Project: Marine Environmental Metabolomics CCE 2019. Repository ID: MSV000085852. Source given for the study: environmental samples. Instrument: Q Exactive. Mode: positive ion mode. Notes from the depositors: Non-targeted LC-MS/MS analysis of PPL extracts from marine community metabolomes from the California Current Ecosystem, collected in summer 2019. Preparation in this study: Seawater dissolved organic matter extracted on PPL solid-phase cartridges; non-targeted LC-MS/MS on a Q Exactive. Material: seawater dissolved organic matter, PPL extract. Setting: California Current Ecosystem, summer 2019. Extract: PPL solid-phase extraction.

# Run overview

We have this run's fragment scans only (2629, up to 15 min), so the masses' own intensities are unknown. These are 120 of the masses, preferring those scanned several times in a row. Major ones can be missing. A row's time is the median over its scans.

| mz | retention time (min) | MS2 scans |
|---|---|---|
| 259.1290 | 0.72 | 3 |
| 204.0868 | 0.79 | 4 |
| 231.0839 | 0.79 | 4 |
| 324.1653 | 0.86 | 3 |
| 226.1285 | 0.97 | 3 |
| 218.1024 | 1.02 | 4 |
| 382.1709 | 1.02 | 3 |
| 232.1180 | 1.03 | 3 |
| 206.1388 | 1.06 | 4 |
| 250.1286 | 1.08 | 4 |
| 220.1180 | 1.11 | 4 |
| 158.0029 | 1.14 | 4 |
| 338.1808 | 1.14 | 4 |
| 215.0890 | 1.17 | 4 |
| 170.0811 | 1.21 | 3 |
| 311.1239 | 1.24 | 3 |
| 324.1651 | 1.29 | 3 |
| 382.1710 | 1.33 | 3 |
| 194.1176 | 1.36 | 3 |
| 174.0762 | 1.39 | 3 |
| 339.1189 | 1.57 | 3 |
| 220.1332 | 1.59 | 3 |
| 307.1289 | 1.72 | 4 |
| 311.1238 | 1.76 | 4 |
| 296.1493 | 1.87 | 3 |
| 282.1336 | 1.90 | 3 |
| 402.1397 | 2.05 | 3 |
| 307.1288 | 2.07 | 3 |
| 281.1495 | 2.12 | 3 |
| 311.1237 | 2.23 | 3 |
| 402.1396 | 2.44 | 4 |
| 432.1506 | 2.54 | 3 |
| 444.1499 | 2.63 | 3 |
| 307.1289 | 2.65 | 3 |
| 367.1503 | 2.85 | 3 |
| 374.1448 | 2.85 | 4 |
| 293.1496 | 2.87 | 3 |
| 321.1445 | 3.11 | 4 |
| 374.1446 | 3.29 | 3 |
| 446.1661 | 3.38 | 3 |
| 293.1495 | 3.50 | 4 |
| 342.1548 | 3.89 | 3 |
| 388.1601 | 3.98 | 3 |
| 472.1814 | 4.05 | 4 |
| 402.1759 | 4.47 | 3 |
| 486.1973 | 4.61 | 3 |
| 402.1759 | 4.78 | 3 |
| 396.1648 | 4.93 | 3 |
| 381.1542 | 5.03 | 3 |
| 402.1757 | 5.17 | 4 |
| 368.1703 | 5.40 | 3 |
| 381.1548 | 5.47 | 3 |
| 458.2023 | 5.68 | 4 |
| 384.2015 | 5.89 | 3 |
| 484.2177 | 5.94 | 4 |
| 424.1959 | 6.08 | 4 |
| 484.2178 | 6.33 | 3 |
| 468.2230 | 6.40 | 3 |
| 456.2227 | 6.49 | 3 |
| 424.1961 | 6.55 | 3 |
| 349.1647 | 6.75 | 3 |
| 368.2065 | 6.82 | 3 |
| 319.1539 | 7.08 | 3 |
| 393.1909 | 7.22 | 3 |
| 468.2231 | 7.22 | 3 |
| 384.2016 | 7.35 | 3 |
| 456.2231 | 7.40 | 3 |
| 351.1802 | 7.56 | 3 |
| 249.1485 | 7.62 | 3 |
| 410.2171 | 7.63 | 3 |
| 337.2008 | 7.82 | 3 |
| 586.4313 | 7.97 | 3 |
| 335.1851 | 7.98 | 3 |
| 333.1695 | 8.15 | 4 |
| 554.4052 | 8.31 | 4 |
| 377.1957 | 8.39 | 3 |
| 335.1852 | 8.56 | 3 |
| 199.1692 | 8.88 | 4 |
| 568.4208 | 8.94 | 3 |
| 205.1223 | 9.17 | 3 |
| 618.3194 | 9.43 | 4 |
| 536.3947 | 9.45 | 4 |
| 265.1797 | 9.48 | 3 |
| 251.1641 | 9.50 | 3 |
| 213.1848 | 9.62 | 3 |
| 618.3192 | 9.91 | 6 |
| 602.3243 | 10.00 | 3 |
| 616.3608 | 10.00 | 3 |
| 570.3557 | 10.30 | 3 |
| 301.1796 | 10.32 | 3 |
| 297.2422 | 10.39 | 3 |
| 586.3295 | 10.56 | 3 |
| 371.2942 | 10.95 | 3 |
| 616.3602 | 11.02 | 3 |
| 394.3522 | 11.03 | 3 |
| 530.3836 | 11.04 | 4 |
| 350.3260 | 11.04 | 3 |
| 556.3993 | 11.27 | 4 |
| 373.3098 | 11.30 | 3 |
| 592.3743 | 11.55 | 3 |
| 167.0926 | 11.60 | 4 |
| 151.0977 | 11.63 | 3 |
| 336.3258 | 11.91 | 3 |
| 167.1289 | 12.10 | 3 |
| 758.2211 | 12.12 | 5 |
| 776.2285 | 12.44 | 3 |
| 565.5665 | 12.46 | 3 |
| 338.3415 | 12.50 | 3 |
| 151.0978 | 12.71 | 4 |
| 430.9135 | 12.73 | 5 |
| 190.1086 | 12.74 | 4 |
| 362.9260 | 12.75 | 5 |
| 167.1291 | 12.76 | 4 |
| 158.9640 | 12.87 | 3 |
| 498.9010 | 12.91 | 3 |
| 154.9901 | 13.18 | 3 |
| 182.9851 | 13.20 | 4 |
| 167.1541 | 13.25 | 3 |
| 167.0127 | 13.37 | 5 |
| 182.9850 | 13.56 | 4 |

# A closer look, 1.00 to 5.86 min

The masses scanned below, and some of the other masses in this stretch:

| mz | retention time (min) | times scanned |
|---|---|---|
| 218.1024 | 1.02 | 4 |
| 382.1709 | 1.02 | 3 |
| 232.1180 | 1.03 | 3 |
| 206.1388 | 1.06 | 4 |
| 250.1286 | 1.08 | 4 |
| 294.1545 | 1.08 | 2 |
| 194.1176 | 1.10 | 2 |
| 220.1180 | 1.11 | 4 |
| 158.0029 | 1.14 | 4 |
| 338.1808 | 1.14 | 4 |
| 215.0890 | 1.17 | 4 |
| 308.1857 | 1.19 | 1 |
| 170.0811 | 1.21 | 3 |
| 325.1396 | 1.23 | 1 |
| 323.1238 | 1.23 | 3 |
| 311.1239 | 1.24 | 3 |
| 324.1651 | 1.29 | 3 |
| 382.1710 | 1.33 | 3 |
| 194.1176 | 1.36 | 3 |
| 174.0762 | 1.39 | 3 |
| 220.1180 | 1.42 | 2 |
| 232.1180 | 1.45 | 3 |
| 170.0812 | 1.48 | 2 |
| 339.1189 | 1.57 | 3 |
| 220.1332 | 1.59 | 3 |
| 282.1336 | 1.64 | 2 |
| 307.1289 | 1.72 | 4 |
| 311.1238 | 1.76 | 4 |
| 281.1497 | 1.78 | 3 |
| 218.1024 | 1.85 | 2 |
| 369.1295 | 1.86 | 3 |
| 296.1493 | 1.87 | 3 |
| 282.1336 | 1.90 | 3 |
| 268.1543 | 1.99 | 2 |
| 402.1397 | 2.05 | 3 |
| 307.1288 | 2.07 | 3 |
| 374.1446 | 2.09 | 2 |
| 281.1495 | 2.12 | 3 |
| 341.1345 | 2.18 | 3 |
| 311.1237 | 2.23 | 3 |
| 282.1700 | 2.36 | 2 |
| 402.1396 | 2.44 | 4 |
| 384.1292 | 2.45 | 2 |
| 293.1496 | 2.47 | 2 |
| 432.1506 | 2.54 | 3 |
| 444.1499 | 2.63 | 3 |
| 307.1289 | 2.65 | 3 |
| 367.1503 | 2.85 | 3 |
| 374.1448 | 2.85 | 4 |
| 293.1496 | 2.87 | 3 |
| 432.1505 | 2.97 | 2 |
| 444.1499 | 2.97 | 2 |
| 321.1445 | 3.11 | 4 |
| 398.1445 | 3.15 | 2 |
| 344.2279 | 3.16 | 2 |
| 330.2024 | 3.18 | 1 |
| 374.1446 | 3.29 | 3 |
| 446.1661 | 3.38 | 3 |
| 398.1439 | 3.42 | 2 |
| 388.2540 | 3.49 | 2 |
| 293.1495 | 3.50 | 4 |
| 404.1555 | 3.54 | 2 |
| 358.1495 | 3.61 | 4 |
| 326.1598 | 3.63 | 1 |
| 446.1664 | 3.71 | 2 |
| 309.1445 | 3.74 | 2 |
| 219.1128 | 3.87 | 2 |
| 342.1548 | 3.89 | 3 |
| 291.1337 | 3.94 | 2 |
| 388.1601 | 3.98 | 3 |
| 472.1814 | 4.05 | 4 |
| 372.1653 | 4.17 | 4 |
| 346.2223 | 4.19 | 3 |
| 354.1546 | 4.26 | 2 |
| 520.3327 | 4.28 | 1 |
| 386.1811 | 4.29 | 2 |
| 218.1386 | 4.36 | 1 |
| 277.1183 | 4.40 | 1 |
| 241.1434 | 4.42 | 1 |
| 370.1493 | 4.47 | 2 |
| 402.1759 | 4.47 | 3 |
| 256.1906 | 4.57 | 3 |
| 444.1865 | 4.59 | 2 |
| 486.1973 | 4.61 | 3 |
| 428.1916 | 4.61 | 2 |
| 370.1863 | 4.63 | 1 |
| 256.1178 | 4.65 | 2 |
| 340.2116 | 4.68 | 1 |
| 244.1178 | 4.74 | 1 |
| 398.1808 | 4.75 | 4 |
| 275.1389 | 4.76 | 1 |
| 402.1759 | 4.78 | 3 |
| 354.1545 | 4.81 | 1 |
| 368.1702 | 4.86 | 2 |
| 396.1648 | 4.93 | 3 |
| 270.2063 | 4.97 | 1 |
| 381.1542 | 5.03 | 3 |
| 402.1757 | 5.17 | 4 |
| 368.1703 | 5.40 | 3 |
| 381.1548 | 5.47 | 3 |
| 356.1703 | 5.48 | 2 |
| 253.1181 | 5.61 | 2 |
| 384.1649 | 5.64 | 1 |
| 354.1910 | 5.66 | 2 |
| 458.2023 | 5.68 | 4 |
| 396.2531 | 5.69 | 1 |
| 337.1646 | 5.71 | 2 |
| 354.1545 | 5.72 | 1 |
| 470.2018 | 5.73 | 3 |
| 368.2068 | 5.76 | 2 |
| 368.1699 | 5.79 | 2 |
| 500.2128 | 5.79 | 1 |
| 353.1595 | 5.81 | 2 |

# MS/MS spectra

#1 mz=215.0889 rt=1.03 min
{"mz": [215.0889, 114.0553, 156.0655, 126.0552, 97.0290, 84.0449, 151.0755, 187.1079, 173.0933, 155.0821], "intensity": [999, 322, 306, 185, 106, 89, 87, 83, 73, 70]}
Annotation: Ion formula probably C8H16NaO5+. This scan alone may not settle the call.

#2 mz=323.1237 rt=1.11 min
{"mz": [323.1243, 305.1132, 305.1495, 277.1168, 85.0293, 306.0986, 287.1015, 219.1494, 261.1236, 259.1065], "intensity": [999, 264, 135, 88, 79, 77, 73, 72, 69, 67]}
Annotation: Composition C15H19N2O6+; not identified further. This scan alone may not settle the call. Estimated probability 0.92.

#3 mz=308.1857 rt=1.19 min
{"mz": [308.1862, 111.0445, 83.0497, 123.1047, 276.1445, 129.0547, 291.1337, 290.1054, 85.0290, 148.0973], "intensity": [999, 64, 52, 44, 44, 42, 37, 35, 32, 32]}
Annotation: Ion formula probably C17H26NO4+. This scan alone may not settle the call. Estimated probability 0.80.

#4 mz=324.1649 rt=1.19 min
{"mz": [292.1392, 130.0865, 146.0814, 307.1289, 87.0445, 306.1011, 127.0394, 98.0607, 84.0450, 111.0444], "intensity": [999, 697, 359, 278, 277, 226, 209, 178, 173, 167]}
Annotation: Ion formula probably C13H26NO8+. Estimated probability 0.69.

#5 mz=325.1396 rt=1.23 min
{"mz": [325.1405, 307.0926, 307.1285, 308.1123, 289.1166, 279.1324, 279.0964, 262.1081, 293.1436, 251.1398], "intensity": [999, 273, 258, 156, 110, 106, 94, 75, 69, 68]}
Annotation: Likely formula C15H20N2O6 ([M+H]+, ion C15H21N2O6+).

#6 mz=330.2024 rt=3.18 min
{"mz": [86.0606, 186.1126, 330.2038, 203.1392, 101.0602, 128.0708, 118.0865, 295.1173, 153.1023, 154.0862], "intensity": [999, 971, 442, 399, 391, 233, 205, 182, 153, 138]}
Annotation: Ion formula probably C15H28N3O5+. Estimated probability 0.56.

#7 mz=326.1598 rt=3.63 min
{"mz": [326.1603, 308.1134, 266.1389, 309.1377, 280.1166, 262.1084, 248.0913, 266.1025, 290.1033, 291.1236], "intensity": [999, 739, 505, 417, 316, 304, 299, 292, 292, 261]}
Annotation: Likely formula C16H23NO6 ([M+H]+, ion C16H24NO6+). Estimated probability 0.72.

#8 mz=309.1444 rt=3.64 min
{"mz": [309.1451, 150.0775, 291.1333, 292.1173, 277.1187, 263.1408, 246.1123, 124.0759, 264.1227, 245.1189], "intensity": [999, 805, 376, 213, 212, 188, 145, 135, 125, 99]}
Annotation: Composition C15H21N2O5+; not identified further. This scan alone may not settle the call. Estimated probability 0.97.

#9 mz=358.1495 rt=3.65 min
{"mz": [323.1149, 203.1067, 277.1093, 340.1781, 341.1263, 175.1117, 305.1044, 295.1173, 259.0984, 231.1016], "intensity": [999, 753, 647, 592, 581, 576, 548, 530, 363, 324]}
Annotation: Likely formula C16H20O8 ([M+NH4]+, ion C16H24NO8+).

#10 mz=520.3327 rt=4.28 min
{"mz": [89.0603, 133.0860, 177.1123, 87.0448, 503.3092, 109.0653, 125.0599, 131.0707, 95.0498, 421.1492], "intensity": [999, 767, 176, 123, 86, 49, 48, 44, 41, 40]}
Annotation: Tentative: undecaethylene glycol (C22H46O12, [M+NH4]+), OCCOCCOCCOCCOCCOCCOCCOCCOCCOCCOCCO, or a close isomer.

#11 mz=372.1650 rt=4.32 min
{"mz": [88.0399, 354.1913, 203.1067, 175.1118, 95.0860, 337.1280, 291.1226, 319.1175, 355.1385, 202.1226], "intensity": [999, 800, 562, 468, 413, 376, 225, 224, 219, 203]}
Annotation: Composition C17H26NO8+; not identified further. Estimated probability 0.99.

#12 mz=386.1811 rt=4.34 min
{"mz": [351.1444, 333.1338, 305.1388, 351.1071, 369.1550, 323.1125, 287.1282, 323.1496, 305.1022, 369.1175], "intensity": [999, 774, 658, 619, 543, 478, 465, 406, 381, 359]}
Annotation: Composition C18H28NO8+; not identified further. Estimated probability 1.00.

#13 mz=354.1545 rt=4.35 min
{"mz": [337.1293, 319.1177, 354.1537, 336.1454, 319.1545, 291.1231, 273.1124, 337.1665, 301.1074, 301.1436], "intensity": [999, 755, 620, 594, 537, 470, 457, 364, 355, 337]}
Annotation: Composition C17H24NO7+; not identified further. Estimated probability 1.00.

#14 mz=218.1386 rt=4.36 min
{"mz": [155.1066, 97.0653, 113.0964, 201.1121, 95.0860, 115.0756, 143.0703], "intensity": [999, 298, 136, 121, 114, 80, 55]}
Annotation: Composition C10H20NO4+; not identified further. Estimated probability 1.00.

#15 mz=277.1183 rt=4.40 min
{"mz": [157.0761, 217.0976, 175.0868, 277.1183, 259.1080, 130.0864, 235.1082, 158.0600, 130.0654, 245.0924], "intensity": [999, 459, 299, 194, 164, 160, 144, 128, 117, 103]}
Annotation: Likely formula C14H16N2O4 ([M+H]+, ion C14H17N2O4+). Estimated probability 0.88.
Possible structures for C14H16N2O4 [M+H]+ (probability):
  COC(=O)C1CC2(O)c3ccccc3NC2N1C(C)=O, p=14%
  COC(=O)C(Cc1c(O)[nH]c2ccccc12)NC(C)=O, p=5%
  methyl 2-acetamido-3-(1-hydroxyindol-3-yl)propanoate, COC(=O)C(Cc1cn(O)c2ccccc12)NC(C)=O, p=4%
  none of these, p=77%

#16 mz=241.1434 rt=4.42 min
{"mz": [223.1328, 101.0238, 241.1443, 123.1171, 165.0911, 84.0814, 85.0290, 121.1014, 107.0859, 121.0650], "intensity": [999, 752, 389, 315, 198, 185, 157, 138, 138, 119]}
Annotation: Level 4: C13H20O4 | [M+H]+.

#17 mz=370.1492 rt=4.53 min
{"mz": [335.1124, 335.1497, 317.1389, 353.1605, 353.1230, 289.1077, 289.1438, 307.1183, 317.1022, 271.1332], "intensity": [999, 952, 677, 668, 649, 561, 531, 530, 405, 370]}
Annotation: Composition C17H24NO8+; not identified further. Estimated probability 0.99.

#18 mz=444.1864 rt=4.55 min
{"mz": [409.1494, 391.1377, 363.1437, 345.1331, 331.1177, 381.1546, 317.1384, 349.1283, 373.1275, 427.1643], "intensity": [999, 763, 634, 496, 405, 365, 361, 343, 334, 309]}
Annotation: Likely formula C20H26O10 ([M+NH4]+, ion C20H30NO10+). Estimated probability 0.98.

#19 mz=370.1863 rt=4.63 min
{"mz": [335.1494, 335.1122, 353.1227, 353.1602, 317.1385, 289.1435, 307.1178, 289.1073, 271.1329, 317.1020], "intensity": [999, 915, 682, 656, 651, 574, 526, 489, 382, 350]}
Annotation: Likely formula C18H24O7 ([M+NH4]+, ion C18H28NO7+). Estimated probability 0.99.

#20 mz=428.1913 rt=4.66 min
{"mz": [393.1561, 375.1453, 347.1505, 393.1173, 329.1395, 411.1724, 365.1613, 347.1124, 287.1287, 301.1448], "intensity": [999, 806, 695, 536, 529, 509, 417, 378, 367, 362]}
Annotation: Likely formula C20H26O9 ([M+NH4]+, ion C20H30NO9+). Estimated probability 0.99.

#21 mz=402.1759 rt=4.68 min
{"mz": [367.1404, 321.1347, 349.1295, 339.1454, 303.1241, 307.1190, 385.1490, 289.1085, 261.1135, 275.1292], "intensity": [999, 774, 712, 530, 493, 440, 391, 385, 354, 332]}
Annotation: Likely formula C18H24O9 ([M+NH4]+, ion C18H28NO9+). Estimated probability 0.97.

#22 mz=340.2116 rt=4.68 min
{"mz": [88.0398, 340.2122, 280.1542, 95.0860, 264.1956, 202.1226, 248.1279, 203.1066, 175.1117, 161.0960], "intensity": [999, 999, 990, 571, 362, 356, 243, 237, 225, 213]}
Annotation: Composition C18H30NO5+; not identified further. Estimated probability 0.97.

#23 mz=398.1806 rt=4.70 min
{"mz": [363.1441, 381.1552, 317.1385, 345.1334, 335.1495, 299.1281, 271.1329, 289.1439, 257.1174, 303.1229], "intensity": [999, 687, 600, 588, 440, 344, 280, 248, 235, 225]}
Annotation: Likely formula C19H24O8 ([M+NH4]+, ion C19H28NO8+). Estimated probability 0.96.

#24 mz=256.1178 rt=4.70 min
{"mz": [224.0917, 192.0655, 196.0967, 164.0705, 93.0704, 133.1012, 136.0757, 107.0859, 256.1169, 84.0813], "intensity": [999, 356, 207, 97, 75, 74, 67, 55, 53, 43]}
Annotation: Likely formula C12H17NO5 ([M+H]+, ion C12H18NO5+). Estimated probability 0.92.
Possible structures for C12H17NO5 [M+H]+ (probability):
  COC(=O)CCC1(C)C=C(CC(=O)OC)NC1=O, p=8%
  COC(=O)C=C1CNC(=O)C1(C)CCC(=O)OC, p=6%
  COC(=O)CCC1C(=O)NC2(C)OC(=O)CC12C, p=4%
  none of these, p=82%

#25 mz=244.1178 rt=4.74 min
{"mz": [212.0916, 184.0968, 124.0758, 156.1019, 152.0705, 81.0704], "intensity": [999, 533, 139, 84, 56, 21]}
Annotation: Likely formula C11H17NO5 ([M+H]+, ion C11H18NO5+). Estimated probability 0.97. Likely class: Carboxylic acids and derivatives.

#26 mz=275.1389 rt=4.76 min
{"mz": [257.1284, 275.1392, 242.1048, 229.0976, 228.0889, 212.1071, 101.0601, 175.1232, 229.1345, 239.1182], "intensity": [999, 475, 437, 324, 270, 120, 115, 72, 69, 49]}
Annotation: Likely formula C15H18N2O3 ([M+H]+, ion C15H19N2O3+). Estimated probability 0.93.

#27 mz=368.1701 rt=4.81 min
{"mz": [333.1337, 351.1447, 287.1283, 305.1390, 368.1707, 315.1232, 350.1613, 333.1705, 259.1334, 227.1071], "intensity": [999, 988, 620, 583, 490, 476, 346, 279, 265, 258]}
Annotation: Composition C18H26NO7+; not identified further. Estimated probability 1.00.

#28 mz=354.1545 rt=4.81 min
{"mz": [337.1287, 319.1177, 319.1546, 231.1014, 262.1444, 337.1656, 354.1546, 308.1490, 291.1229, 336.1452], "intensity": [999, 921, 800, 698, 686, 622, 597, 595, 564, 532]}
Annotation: Composition C17H24NO7+; not identified further. Estimated probability 1.00.

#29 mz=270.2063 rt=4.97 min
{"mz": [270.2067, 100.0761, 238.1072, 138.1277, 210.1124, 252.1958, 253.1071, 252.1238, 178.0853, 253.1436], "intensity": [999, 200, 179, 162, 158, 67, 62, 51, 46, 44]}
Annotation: Composition C15H28NO3+; not identified further.

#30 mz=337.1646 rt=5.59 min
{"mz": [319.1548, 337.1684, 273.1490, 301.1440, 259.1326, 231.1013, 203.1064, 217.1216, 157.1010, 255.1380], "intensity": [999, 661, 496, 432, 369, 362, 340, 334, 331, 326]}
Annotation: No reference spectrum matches. No confident formula. Neutral losses: H2O to 319.1548, 2 H2O to 301.1440, CH2O2 + H2O to 273.1490.

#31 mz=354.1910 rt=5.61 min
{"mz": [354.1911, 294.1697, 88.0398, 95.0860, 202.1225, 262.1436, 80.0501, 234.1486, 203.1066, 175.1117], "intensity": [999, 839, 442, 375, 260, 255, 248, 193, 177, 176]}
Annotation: Likely formula C18H27NO6 ([M+H]+, ion C18H28NO6+). Estimated probability 0.97.
Possible structures for C18H27NO6 [M+H]+ (probability):
  COC(=O)CC1C(C(C)=CC=CC(C)C(=O)OC)CNC1C(=O)OC (in silico), p=14%
  none of these, p=86%

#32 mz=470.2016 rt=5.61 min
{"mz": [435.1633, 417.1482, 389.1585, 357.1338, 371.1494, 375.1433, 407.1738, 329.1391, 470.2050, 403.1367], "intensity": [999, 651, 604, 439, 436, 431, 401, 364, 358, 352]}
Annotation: Likely formula C22H28O10 ([M+NH4]+, ion C22H32NO10+). Estimated probability 0.95.

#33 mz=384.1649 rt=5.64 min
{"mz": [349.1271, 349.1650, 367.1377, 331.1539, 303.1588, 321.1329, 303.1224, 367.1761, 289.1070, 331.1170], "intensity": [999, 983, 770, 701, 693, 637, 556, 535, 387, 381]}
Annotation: Composition C18H26NO8+; not identified further. This ion alone may not settle the call.

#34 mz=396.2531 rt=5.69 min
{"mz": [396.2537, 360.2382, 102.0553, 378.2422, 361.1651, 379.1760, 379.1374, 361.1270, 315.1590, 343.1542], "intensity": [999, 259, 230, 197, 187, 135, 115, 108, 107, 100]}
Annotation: Ion formula probably C25H34NO3+.

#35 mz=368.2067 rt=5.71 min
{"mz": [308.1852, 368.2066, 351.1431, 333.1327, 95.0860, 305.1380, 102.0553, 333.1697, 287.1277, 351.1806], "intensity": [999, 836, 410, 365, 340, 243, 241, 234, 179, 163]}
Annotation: Likely formula C19H29NO6 ([M+H]+, ion C19H30NO6+).

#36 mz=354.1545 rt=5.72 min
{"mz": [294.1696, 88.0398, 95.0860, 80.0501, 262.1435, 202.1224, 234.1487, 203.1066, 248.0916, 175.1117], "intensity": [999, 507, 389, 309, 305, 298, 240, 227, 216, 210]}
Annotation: Composition C17H24NO7+; not identified further. Estimated probability 0.97.

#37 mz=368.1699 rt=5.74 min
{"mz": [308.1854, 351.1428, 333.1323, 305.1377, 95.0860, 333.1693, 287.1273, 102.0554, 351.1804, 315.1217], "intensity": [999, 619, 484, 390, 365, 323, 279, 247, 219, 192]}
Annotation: Composition C18H26NO7+; not identified further. This scan alone may not settle the call.

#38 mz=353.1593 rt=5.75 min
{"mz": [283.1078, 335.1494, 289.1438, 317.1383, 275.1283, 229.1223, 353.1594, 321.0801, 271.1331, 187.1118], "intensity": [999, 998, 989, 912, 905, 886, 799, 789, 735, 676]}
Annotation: Likely formula C18H24O7 ([M+H]+, ion C18H25O7+). Estimated probability 0.89.

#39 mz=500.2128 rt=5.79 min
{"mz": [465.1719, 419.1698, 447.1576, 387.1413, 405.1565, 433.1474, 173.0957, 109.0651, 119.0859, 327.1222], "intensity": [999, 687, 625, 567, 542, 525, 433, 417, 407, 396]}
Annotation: Composition C23H34NO11+; not identified further. Estimated probability 1.00.

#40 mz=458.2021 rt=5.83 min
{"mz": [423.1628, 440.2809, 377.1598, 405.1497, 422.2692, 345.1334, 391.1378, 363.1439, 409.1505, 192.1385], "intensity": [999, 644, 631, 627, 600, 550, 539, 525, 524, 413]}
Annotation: Composition C21H32NO10+; not identified further.

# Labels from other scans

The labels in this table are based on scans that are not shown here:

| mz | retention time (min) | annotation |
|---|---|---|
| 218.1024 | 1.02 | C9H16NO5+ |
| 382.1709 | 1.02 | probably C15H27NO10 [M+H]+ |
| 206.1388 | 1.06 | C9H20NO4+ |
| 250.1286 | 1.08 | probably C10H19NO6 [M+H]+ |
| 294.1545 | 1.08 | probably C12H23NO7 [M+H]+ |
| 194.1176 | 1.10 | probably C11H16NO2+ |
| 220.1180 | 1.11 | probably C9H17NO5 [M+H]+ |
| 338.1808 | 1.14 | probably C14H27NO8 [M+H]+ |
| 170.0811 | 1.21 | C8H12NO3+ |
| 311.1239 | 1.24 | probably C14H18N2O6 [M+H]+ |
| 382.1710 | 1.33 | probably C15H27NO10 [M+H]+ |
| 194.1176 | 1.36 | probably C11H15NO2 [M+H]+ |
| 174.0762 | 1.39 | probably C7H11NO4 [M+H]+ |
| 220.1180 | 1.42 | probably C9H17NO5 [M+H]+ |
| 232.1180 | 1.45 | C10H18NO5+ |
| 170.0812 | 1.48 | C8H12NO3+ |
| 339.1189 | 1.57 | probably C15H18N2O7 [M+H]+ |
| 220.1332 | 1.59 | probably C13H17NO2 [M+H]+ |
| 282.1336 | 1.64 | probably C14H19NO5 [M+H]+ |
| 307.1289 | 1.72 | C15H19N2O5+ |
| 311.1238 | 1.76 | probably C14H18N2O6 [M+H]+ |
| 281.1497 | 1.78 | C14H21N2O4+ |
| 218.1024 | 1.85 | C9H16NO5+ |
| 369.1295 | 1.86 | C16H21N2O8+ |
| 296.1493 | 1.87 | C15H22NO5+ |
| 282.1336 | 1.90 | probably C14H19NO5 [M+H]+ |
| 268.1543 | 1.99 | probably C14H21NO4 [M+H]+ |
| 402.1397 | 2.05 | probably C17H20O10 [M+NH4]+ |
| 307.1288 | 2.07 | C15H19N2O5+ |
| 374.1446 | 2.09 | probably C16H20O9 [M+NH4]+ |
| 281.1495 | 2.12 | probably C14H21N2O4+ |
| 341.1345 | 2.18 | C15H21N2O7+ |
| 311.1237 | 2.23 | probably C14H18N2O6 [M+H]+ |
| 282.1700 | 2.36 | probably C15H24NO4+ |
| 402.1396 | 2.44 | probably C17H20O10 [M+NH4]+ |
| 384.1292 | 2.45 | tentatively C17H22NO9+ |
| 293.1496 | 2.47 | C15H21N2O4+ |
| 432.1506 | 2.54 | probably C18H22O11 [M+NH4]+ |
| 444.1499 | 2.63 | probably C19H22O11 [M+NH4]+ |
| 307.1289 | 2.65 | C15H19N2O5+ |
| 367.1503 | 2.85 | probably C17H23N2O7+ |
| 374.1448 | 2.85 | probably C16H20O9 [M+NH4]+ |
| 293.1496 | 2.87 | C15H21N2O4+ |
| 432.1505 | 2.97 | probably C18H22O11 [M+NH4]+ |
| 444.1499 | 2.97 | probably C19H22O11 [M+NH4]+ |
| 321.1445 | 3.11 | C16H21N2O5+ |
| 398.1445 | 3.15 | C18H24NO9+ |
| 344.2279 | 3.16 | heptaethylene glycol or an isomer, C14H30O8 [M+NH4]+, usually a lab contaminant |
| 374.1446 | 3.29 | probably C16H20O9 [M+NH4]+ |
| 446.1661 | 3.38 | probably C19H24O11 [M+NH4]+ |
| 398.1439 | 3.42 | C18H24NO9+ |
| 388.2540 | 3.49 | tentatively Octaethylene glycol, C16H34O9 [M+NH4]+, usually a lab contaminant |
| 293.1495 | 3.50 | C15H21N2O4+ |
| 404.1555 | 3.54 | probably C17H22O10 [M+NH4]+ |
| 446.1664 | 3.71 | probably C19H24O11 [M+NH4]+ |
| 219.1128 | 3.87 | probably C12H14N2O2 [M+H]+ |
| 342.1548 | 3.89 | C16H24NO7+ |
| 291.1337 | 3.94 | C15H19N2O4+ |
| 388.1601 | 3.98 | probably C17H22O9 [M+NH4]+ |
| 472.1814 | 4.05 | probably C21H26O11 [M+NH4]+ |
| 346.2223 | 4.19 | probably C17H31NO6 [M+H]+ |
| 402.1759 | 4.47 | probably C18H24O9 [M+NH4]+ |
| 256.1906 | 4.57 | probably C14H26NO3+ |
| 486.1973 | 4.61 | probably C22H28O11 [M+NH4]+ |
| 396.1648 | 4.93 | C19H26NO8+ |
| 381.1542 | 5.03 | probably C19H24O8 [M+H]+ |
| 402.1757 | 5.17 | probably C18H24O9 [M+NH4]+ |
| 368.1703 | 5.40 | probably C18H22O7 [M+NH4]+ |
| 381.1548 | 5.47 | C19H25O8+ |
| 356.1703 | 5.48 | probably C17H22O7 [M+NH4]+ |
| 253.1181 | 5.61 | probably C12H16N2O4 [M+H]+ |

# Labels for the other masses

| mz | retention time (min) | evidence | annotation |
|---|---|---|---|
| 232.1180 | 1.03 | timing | probably [M+H-H2O]+ of the molecule that gives 250.1286 (C10H19NO6) |
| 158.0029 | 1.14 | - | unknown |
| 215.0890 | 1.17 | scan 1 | tentatively C8H16NaO5+ |
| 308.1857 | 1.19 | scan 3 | tentatively C17H26NO4+ |
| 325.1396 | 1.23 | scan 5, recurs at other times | probably C15H20N2O6 [M+H]+ (perhaps background, or a peak's tail) |
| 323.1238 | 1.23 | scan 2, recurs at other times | probably C15H19N2O6+ (perhaps background, or a peak's tail) |
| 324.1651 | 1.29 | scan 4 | tentatively C13H26NO8+ |
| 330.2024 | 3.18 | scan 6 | tentatively C15H28N3O5+ |
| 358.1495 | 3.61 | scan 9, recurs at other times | probably C16H20O8 [M+NH4]+ (perhaps background, or a peak's tail) |
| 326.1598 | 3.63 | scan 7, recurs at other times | probably C16H23NO6 [M+H]+ (perhaps background, or a peak's tail) |
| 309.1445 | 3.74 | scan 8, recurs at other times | probably C15H21N2O5+ (perhaps background, or a peak's tail) |
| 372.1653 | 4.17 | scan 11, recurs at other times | C17H26NO8+ (perhaps background, or a peak's tail) |
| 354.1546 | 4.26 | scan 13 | C17H24NO7+ |
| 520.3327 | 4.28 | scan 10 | tentatively undecaethylene glycol or an isomer, C22H46O12 [M+NH4]+, usually a lab contaminant |
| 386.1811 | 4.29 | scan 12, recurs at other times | C18H28NO8+ (perhaps background, or a peak's tail) |
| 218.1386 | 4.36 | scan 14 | C10H20NO4+ |
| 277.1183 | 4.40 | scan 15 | probably C14H16N2O4 [M+H]+ |
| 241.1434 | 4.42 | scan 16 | probably C13H20O4 [M+H]+ |
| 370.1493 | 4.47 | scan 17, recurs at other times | C17H24NO8+ (perhaps background, or a peak's tail) |
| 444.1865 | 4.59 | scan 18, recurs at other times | probably C20H26O10 [M+NH4]+ (perhaps background, or a peak's tail) |
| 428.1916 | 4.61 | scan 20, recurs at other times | probably C20H26O9 [M+NH4]+ (perhaps background, or a peak's tail) |
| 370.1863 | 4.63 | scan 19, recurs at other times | probably C18H24O7 [M+NH4]+ (perhaps background, or a peak's tail) |
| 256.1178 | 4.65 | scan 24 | probably C12H17NO5 [M+H]+ |
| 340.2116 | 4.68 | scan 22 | C18H30NO5+ |
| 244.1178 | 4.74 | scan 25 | probably C11H17NO5 [M+H]+ |
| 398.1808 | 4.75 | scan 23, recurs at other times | probably C19H24O8 [M+NH4]+ (perhaps background, or a peak's tail) |
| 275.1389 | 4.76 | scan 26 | probably C15H18N2O3 [M+H]+ |
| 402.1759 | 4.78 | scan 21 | probably C18H24O9 [M+NH4]+ |
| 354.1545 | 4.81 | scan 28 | C17H24NO7+ |
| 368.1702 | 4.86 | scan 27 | C18H26NO7+ |
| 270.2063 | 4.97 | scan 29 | probably C15H28NO3+ |
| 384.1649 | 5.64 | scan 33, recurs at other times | probably C18H26NO8+ (perhaps background, or a peak's tail) |
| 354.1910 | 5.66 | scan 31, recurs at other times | probably C18H27NO6 [M+H]+ (perhaps background, or a peak's tail) |
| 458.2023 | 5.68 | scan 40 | probably C21H32NO10+ |
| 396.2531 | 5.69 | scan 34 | tentatively C25H34NO3+ |
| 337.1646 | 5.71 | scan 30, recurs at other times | unknown (perhaps background, or a peak's tail) |
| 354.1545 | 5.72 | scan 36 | C17H24NO7+ |
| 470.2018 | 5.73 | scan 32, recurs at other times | probably C22H28O10 [M+NH4]+ (perhaps background, or a peak's tail) |
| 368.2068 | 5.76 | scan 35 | probably C19H29NO6 [M+H]+ |
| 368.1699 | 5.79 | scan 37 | probably C18H26NO7+ |
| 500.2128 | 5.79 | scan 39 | C23H34NO11+ |
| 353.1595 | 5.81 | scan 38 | probably C18H24O7 [M+H]+ |

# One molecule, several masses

- At 1.08 min, 2 masses probably come from one molecule, C10H19NO6: 250.1286 [M+H]+ and 232.1180 [M+H-H2O]+.